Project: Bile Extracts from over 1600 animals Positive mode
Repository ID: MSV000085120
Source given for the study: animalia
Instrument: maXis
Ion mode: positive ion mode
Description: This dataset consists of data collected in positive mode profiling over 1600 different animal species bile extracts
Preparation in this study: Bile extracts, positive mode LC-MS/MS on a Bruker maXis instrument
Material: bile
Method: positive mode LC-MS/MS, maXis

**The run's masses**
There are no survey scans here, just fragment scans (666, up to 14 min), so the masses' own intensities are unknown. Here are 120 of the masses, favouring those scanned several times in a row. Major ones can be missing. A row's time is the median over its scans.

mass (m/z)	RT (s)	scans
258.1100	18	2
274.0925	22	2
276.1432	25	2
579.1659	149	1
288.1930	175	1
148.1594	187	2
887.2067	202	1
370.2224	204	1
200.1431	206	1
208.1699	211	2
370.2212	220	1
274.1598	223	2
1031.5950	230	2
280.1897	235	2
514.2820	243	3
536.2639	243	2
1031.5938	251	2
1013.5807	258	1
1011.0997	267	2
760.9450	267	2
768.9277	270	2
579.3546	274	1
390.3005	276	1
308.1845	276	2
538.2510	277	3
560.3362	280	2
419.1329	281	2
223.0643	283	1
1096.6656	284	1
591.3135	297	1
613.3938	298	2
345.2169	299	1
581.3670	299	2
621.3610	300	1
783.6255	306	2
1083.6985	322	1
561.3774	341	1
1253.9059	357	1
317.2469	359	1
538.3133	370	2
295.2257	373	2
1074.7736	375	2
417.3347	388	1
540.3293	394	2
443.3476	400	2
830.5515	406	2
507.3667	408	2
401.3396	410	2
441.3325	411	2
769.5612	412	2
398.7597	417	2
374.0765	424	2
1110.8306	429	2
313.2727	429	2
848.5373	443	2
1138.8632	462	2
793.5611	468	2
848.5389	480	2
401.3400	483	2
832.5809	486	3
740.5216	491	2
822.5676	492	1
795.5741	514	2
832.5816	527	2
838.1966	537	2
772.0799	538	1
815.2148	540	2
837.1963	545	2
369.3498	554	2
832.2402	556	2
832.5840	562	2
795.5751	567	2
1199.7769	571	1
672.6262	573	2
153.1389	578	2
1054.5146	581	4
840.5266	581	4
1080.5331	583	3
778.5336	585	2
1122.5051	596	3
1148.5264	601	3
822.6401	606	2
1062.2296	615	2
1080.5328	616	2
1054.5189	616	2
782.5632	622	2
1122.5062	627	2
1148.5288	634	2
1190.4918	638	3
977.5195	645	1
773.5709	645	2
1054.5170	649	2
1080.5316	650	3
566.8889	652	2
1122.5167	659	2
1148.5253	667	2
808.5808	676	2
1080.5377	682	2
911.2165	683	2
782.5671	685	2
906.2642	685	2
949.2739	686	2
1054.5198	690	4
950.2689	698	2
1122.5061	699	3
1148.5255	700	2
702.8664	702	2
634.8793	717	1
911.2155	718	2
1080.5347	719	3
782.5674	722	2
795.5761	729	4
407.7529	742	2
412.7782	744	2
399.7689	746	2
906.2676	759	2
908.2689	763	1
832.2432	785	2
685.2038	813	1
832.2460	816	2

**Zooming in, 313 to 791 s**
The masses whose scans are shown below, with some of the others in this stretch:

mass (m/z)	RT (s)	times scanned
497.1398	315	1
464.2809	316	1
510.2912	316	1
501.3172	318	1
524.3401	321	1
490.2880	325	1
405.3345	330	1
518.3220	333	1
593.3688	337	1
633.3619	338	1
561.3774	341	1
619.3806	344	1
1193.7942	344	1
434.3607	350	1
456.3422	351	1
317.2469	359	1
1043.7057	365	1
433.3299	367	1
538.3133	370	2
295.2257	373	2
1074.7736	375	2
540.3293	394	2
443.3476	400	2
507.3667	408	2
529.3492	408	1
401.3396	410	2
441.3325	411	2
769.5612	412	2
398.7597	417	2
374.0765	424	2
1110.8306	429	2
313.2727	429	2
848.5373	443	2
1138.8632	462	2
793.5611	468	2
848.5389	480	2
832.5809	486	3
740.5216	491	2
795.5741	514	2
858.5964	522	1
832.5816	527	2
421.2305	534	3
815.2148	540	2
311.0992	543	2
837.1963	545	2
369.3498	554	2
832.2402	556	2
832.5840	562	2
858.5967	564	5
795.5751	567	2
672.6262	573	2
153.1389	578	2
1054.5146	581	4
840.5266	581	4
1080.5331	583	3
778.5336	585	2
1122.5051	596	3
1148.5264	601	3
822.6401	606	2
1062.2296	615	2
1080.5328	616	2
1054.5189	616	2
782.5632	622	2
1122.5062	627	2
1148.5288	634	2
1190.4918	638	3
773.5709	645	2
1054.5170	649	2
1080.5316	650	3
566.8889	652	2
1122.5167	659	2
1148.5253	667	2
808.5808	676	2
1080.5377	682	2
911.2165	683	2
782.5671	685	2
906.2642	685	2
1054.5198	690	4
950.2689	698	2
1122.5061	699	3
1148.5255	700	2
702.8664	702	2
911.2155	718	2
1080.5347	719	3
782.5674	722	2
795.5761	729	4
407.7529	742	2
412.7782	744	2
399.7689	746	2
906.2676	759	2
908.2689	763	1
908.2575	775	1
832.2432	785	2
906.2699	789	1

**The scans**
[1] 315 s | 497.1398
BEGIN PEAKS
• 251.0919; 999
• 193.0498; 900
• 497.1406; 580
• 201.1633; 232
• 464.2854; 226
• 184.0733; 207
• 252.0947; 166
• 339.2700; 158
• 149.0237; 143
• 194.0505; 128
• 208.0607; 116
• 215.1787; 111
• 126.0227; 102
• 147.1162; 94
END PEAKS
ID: Best ion formula, uncertain: C24H26NaO10+. (p = 0.53).
Peak formulas, by exact mass: 497.1406 = C24H26NaO10+ precursor; 251.0919 = C13H15O5+; 215.1787 = C16H23+; 201.1633 = C15H21+; 193.0498 = C10H9O4+; 149.0237 = C8H5O3+; 147.1162 = C11H15+
Structure candidates for C24H26O10 [M+Na]+, most likely first: CC(O)COC(=O)c1ccc(C(=O)OCCOC(=O)c2ccc(C(=O)OCC(C)O)cc2)cc1: 0.10; O=C(OCCCO)c1ccc(C(=O)OCCOC(=O)c2ccc(C(=O)OCCCO)cc2)cc1 (in silico): 0.04; O=C(OCCCO)c1ccccc1C(=O)OCCOC(=O)c1ccccc1C(=O)OCCCO (in silico): 0.03; none of these: 0.83

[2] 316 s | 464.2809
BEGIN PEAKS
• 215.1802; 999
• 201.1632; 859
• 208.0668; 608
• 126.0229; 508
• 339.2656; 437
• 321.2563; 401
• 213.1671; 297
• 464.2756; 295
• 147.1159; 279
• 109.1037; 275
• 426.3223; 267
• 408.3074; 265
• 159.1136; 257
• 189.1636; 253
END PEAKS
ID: Ion formula C26H42NO4S+; adduct and structure open.

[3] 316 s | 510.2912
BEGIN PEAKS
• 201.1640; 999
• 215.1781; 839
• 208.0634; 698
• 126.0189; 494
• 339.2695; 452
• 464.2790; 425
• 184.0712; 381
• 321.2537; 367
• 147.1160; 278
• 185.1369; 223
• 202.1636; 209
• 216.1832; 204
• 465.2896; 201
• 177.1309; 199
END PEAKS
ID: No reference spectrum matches. No confident formula. By mass alone: 126.0189 C5H4NO3+.

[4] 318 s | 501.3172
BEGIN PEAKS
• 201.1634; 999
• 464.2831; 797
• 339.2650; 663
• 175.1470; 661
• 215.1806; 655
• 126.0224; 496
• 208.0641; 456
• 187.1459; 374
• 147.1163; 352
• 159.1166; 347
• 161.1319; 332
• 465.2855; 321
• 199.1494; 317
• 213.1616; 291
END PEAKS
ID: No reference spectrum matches. No confident formula. Mass differences fit C6H10O5 to 339.2650. By mass alone: 161.1319 C12H17+, 159.1166 C12H15+, 147.1163 C11H15+.

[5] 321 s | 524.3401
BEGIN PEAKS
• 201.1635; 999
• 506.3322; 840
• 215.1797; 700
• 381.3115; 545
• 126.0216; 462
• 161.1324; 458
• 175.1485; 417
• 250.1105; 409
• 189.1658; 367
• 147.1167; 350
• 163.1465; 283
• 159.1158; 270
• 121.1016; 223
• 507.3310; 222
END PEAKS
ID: [M+H-H2O]+ of C29H51NO6S; a weak lead is 3alpha,7alpha-dihydroxy-5beta-cholestan-26-oyl taurine, CC(CCCC(C)C1CCC2C3C(O)CC4CC(O)CCC4(C)C3CCC12C)C(=O)NCCS(=O)(=O)O or something close to it. (p = 0.51).
Peak formulas, by exact mass: 506.3322 = C29H48NO4S+; 250.1105 = C10H20NO4S+; 215.1797 = C16H23+; 201.1635 = C15H21+; 175.1485 = C13H19+; 161.1324 = C12H17+; 147.1167 = C11H15+; 126.0216 = C2H8NO3S+; 121.1016 = C9H13+
Structure candidates for C29H51NO6S [M+H-H2O]+, most likely first: 3alpha,7alpha-dihydroxy-5beta-cholestan-26-oyl taurine, CC(CCCC(C)C1CCC2C3C(O)CC4CC(O)CCC4(C)C3CCC12C)C(=O)NCCS(=O)(=O)O: 0.41; none of these: 0.59

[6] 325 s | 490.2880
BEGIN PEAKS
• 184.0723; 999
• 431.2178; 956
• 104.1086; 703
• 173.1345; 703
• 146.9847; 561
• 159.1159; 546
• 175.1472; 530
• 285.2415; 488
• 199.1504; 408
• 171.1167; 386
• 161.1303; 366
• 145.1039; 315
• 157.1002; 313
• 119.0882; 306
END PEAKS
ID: Best ion formula, uncertain: C22H46NNaO7P+. (p = 0.70).
Peak formulas, by exact mass: 431.2178 = C19H37NaO7P+; 285.2415 = C17H33O3+; 175.1472 = C13H19+; 171.1167 = C13H15+; 146.9847 = C4H4O4P+

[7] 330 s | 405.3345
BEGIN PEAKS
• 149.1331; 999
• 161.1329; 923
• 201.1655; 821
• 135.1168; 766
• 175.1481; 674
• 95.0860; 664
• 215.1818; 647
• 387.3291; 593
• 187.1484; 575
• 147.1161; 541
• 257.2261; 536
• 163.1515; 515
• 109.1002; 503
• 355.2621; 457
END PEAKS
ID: Best ion formula, uncertain: C26H45O3+.

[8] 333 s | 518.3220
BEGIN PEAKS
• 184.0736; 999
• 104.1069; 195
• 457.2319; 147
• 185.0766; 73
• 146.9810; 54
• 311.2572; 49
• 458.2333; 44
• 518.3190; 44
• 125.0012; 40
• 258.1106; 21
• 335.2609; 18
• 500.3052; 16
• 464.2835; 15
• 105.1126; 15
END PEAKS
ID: Probably LPC 18:3, C26H48NO7P, as [M+H]+. (p = 0.82).
Peak formulas, by exact mass: 518.3190 = C26H49NO7P+ precursor; 311.2572 = C19H35O3+; 184.0736 = C5H15NO4P+; 104.1069 = C5H14NO+

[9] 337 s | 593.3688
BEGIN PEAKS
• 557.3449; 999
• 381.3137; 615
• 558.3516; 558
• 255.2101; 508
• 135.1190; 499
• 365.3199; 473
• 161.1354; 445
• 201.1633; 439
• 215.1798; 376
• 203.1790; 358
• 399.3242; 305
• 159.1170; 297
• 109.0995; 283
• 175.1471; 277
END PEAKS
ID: Best ion formula, uncertain: C33H53O9+. This scan alone may not settle the call. (p = 0.77).
Peak formulas, by exact mass: 557.3449 = C33H49O7+; 399.3242 = C27H43O2+; 381.3137 = C27H41O+; 365.3199 = C27H41+; 255.2101 = C19H27+; 215.1798 = C16H23+; 203.1790 = C15H23+; 201.1633 = C15H21+; 159.1170 = C12H15+

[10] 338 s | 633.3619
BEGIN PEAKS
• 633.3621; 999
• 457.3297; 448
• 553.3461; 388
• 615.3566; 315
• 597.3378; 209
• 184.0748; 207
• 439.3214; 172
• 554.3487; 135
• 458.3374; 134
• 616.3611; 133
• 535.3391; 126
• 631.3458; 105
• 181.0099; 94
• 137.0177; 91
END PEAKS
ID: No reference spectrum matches. No confident formula. Mass differences fit C6H8O6 to 457.3297.

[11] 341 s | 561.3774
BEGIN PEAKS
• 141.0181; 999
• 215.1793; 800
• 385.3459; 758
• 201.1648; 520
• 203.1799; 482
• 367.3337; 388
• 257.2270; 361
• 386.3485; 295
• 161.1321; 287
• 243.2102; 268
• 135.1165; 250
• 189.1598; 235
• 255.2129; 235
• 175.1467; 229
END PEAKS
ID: Best ion formula, uncertain: C33H53O7+. (p = 0.53).
Peak formulas, by exact mass: 385.3459 = C27H45O+; 257.2270 = C19H29+; 243.2102 = C18H27+; 215.1793 = C16H23+; 203.1799 = C15H23+; 201.1648 = C15H21+; 161.1321 = C12H17+; 141.0181 = C6H5O4+; 135.1165 = C10H15+

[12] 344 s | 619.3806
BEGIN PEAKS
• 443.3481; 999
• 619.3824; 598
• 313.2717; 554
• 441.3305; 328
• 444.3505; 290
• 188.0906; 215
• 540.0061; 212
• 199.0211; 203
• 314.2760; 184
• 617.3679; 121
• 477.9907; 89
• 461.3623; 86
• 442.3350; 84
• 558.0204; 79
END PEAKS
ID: Best ion formula, uncertain: C35H55O9+. This scan alone may not settle the call.

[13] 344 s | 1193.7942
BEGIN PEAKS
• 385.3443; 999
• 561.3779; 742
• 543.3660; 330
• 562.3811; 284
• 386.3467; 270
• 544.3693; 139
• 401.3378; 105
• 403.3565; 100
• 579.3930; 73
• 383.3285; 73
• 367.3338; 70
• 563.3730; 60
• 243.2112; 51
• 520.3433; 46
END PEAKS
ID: Best ion formula, uncertain: C66H113O18+. This ion alone may not settle the call. Some main peaks are unassigned, so the spectrum may be mixed.

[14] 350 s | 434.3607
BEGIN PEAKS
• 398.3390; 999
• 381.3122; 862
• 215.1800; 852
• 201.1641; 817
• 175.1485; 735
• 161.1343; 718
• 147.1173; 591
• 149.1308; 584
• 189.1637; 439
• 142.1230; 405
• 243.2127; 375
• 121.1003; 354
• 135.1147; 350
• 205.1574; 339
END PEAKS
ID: Best ion formula, uncertain: C27H48NO3+. This ion alone may not settle the call.

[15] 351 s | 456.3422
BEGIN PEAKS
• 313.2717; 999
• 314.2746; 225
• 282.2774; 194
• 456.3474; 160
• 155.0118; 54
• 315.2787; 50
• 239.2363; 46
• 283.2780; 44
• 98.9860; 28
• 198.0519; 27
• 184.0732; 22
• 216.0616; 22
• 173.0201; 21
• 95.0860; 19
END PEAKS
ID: Best ion formula, uncertain: C27H47NNaO3+. This ion alone may not settle the call.

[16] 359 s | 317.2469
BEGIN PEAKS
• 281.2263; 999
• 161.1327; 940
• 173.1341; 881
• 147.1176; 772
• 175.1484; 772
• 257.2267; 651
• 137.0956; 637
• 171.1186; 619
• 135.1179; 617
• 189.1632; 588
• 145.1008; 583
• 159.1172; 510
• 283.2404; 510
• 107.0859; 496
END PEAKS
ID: Likely formula C21H32O2 ([M+H]+, ion C21H33O2+). (p = 0.86). Class: Steroids and steroid derivatives.
Peak formulas, by exact mass: 281.2263 = C21H29+; 257.2267 = C19H29+; 189.1632 = C14H21+; 175.1484 = C13H19+; 161.1327 = C12H17+; 159.1172 = C12H15+; 147.1176 = C11H15+; 145.1008 = C11H13+; 137.0956 = C9H13O+; 135.1179 = C10H15+; 107.0859 = C8H11+
Structure candidates for C21H32O2 [M+H]+, most likely first: 5beta-pregnan-3,20-dione, CC(=O)C1CCC2C3CCC4CC(=O)CCC4(C)C3CCC12C: 0.21; CC1OCC23CCC4C(CC=C5CC(O)CCC54C)C2CCC13: 0.04; CC(=O)C1CCC2C3CC=C4CC(O)CC(C)C4C3CCC12C: 0.03; CC(=O)C1CCC2(C)C(CCC3C4CCC(=O)C4(C)CCC32)C1: 0.03; none of these: 0.69

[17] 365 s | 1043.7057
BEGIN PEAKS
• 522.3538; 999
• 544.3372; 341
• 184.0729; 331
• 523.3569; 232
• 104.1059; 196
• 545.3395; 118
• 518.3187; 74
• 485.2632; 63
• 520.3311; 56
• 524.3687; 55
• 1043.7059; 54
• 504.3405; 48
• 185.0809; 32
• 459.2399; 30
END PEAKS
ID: Ion formula C52H105N2O14P2+; adduct and structure open. Some main peaks are unassigned, so the spectrum may be mixed.

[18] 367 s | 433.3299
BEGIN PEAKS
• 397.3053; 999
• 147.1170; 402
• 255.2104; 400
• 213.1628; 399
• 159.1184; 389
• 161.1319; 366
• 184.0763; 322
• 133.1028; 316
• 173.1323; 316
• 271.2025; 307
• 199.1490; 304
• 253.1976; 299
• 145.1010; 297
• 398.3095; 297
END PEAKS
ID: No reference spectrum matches. No confident formula. By mass alone: 173.1323 C13H17+, 161.1319 C12H17+, 147.1170 C11H15+, 145.1010 C11H13+.

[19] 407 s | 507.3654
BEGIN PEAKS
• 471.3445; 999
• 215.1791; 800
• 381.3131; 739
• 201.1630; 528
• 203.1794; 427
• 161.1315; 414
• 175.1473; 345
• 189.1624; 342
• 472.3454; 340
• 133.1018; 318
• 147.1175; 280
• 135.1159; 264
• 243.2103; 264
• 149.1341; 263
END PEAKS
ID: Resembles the [M+H]+ spectrum of 5beta-Cholestane-3alpha,7alpha,26-triol (CC(CO)CCCC(C)C1CCC2C3C(O)CC4CC(O)CCC4(C)C3CCC12C, m/z 421.3676); the precursor differs by +C3H2O3. So [M+H]+ of C30H50O6. Treat the relationship as a lead only.
Peak formulas, by exact mass: 471.3445 = C30H47O4+; 243.2103 = C18H27+; 215.1791 = C16H23+; 203.1794 = C15H23+; 201.1630 = C15H21+; 175.1473 = C13H19+; 147.1175 = C11H15+; 133.1018 = C10H13+

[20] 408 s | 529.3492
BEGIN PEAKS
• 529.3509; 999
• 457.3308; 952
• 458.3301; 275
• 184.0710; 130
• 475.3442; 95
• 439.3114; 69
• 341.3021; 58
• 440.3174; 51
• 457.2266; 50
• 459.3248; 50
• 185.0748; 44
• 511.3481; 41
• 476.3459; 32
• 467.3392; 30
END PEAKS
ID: Appears at about the same time as scan 19, and the two masses fit one molecule, C30H50O6, as [M+H]+ there and [M+Na]+ here. The ion is then C30H50NaO6+.
Peak formulas, by exact mass: 529.3509 = C30H50NaO6+ precursor; 475.3442 = C29H47O5+

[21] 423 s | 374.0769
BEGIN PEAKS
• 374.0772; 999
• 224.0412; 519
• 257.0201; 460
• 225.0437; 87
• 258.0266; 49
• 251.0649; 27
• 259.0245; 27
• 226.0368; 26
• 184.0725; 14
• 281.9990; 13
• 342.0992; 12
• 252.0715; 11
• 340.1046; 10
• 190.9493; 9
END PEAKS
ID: Likely formula C21H15N3S2 ([M+H]+, ion C21H16N3S2+). (p = 0.78).
Peak formulas, by exact mass: 374.0772 = C21H16N3S2+ precursor; 257.0201 = C13H9N2S2+; 251.0649 = C15H11N2S+; 224.0412 = C13H8N2S+•

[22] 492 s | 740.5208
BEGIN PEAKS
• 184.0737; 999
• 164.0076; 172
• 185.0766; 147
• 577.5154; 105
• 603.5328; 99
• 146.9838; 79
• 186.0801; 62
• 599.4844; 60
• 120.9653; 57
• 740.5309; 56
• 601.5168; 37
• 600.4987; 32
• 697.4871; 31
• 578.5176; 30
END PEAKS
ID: Best ion formula, uncertain: C39H76NNaO8P+. This ion alone may not settle the call. (p = 0.69).
Peak formulas, by exact mass: 603.5328 = C37H72NaO4+; 577.5154 = C35H70NaO4+; 164.0076 = C2H8NNaO4P+; 146.9838 = C4H4O4P+

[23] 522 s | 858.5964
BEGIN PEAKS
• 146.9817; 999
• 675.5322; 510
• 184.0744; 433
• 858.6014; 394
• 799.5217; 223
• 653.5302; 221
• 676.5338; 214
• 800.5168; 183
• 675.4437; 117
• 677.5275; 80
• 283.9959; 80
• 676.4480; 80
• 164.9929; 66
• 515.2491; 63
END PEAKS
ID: Likely formula C48H86NO8P ([M+Na]+, ion C48H86NNaO8P+). (p = 0.70). Class: Glycerophospholipids.
Peak formulas, by exact mass: 858.6014 = C48H86NNaO8P+ precursor; 800.5168 = C44H76NNaO8P+; 799.5217 = C45H77NaO8P+; 164.9929 = C2H7NaO5P+; 146.9817 = C2H5NaO4P+

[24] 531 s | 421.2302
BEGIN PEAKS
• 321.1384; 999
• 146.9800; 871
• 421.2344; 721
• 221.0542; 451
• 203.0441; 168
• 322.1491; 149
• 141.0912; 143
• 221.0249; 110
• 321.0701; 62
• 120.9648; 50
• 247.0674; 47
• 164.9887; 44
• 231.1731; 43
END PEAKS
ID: Ion formula C18H39NaO7P+; adduct and structure open. This scan alone may not settle the call. Some main peaks are unassigned, so the spectrum may be mixed.

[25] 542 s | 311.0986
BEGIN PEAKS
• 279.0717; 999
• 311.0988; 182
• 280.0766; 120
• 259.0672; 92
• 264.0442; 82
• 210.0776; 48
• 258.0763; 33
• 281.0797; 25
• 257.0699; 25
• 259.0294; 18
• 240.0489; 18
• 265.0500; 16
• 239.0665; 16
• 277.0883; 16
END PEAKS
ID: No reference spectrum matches. Formula candidates: C12H15N4O6+ 0.13.

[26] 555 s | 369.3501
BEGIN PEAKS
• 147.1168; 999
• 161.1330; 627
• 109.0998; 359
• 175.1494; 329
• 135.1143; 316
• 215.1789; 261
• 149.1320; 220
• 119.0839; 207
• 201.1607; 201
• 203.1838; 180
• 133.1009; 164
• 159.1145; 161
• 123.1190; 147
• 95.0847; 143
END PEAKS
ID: Ion formula C27H45+; adduct and structure open. This scan alone may not settle the call. (p = 0.97).
Peak formulas, by exact mass: 215.1789 = C16H23+; 161.1330 = C12H17+; 149.1320 = C11H17+; 147.1168 = C11H15+; 133.1009 = C10H13+; 95.0847 = C7H11+

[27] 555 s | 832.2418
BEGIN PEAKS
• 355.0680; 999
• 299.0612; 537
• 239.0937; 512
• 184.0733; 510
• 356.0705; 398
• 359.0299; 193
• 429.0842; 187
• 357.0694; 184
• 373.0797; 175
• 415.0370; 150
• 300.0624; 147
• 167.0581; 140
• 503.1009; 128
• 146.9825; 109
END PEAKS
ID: Reads as siloxane background ion. (p = 0.95)

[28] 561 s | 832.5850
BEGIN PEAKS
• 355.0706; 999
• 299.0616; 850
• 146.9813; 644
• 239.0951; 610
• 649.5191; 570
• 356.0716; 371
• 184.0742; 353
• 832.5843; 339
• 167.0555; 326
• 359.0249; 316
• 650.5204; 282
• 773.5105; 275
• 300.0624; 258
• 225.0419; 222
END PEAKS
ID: Reads as siloxane background ion. (p = 0.95)

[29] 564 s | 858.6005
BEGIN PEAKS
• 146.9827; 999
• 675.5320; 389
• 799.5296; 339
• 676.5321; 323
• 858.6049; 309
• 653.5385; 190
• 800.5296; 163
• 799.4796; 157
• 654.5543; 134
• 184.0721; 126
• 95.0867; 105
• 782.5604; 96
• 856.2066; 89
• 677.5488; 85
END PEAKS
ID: Likely formula C48H86NO8P ([M+Na]+, ion C48H86NNaO8P+). This scan alone may not settle the call. (p = 0.71).
Peak formulas, by exact mass: 858.6049 = C48H86NNaO8P+ precursor; 800.5296 = C45H78NaO8P+•; 799.5296 = C45H77NaO8P+; 654.5543 = C37H78NNaO4P+; 146.9827 = C2H5NaO4P+

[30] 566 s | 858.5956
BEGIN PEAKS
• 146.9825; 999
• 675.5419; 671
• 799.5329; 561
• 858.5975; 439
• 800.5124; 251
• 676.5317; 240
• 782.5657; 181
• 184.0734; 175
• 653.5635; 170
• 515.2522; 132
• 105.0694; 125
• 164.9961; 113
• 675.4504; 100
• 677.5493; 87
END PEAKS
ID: Likely formula C48H86NO8P ([M+Na]+, ion C48H86NNaO8P+). (p = 0.76). Class: Glycerophospholipids.
Peak formulas, by exact mass: 858.5975 = C48H86NNaO8P+ precursor; 515.2522 = C27H41NaO6P+; 146.9825 = C2H5NaO4P+; 105.0694 = C8H9+

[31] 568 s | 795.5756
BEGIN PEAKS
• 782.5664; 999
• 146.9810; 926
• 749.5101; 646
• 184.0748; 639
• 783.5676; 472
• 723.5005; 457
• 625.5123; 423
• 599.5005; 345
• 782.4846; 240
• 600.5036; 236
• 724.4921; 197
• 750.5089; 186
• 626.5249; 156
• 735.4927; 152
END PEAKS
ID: Best ion formula, uncertain: C45H81NO8P+.

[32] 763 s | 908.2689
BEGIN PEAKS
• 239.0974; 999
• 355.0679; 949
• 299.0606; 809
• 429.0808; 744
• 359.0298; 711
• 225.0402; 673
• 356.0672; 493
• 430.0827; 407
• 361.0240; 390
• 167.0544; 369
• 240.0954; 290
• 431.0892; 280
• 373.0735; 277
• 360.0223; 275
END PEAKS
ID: Reads as siloxane background ion. (p = 0.95)

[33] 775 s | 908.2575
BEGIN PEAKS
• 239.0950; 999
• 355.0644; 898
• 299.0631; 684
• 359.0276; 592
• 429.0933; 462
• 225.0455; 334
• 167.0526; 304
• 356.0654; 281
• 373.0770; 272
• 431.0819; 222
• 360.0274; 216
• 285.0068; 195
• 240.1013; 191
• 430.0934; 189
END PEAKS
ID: Reads as siloxane background ion. (p = 0.95)

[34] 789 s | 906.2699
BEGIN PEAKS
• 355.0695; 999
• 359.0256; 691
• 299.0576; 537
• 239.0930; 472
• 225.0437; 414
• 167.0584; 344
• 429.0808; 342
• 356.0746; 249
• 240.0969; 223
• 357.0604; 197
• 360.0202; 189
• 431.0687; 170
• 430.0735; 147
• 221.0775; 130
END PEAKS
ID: Reads as siloxane background ion. (p = 0.95)

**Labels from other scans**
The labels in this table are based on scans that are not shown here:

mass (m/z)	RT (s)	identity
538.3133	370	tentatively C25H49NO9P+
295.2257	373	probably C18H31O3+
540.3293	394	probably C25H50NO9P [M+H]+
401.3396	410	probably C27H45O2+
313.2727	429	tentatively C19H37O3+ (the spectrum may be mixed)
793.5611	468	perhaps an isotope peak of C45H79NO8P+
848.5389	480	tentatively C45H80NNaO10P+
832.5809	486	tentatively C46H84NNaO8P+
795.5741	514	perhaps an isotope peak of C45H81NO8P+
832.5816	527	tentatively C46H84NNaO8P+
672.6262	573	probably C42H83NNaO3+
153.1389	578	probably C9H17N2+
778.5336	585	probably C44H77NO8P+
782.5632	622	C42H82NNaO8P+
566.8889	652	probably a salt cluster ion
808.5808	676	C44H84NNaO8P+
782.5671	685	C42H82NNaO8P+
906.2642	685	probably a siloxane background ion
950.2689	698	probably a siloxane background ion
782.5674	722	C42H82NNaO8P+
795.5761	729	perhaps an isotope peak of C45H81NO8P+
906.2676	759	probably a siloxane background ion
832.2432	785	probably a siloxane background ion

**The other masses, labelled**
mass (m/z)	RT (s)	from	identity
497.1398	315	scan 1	tentatively C24H26NaO10+
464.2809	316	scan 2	probably C26H42NO4S+
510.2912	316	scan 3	unlabelled
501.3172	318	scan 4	unlabelled
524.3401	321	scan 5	tentatively 3alpha,7alpha-dihydroxy-5beta-cholestan-26-oyl taurine or an isomer, C29H51NO6S [M+H-H2O]+
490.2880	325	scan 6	tentatively C22H46NNaO7P+
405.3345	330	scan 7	tentatively C26H45O3+
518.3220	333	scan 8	likely LPC 18:3, C26H48NO7P [M+H]+
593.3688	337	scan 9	tentatively C33H53O9+
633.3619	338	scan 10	unlabelled
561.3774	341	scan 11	tentatively C33H53O7+
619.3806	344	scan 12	tentatively C35H55O9+
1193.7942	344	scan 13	tentatively C66H113O18+ (the spectrum may be mixed)
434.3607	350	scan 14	tentatively C27H48NO3+
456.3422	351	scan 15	tentatively C27H47NNaO3+
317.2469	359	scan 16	probably C21H32O2 [M+H]+
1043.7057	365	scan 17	probably C52H105N2O14P2+ (the spectrum may be mixed)
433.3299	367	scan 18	unlabelled
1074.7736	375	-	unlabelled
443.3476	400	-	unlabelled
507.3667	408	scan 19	probably C30H50O6 [M+H]+
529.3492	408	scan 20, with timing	probably [M+Na]+ of the molecule that gives 507.3667 (C30H50O6)
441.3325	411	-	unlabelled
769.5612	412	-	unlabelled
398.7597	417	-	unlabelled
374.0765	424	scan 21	probably C21H15N3S2 [M+H]+
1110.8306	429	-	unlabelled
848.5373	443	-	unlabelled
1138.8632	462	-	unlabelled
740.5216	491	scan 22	tentatively C39H76NNaO8P+
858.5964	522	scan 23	probably C48H86NO8P [M+Na]+
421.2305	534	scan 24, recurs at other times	probably C18H39NaO7P+ (the spectrum may be mixed) (perhaps background, or a peak's tail)
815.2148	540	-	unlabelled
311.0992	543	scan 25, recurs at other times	unlabelled (perhaps background, or a peak's tail)
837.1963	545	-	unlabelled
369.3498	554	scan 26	probably C27H45+
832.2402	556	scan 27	probably a siloxane background ion
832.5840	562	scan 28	probably a siloxane background ion
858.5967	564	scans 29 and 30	probably C48H86NO8P [M+Na]+
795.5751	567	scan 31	perhaps an isotope peak of C45H81NO8P+
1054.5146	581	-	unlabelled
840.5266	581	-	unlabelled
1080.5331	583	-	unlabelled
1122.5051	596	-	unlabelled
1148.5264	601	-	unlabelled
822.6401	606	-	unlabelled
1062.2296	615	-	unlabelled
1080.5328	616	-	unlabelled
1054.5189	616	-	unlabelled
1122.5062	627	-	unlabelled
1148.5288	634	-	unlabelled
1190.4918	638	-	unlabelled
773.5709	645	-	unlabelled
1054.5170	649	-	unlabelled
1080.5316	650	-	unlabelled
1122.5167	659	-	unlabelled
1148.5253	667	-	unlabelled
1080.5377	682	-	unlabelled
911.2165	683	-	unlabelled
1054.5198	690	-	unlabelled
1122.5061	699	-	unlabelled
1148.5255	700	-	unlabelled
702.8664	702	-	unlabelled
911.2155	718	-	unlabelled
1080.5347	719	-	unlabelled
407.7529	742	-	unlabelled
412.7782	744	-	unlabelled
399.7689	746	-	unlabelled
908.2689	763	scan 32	probably a siloxane background ion
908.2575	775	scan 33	probably a siloxane background ion
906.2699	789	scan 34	probably a siloxane background ion

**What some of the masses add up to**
- At 408 s, 2 masses probably come from one molecule, C30H50O6: 507.3667 [M+H]+ and 529.3492 [M+Na]+.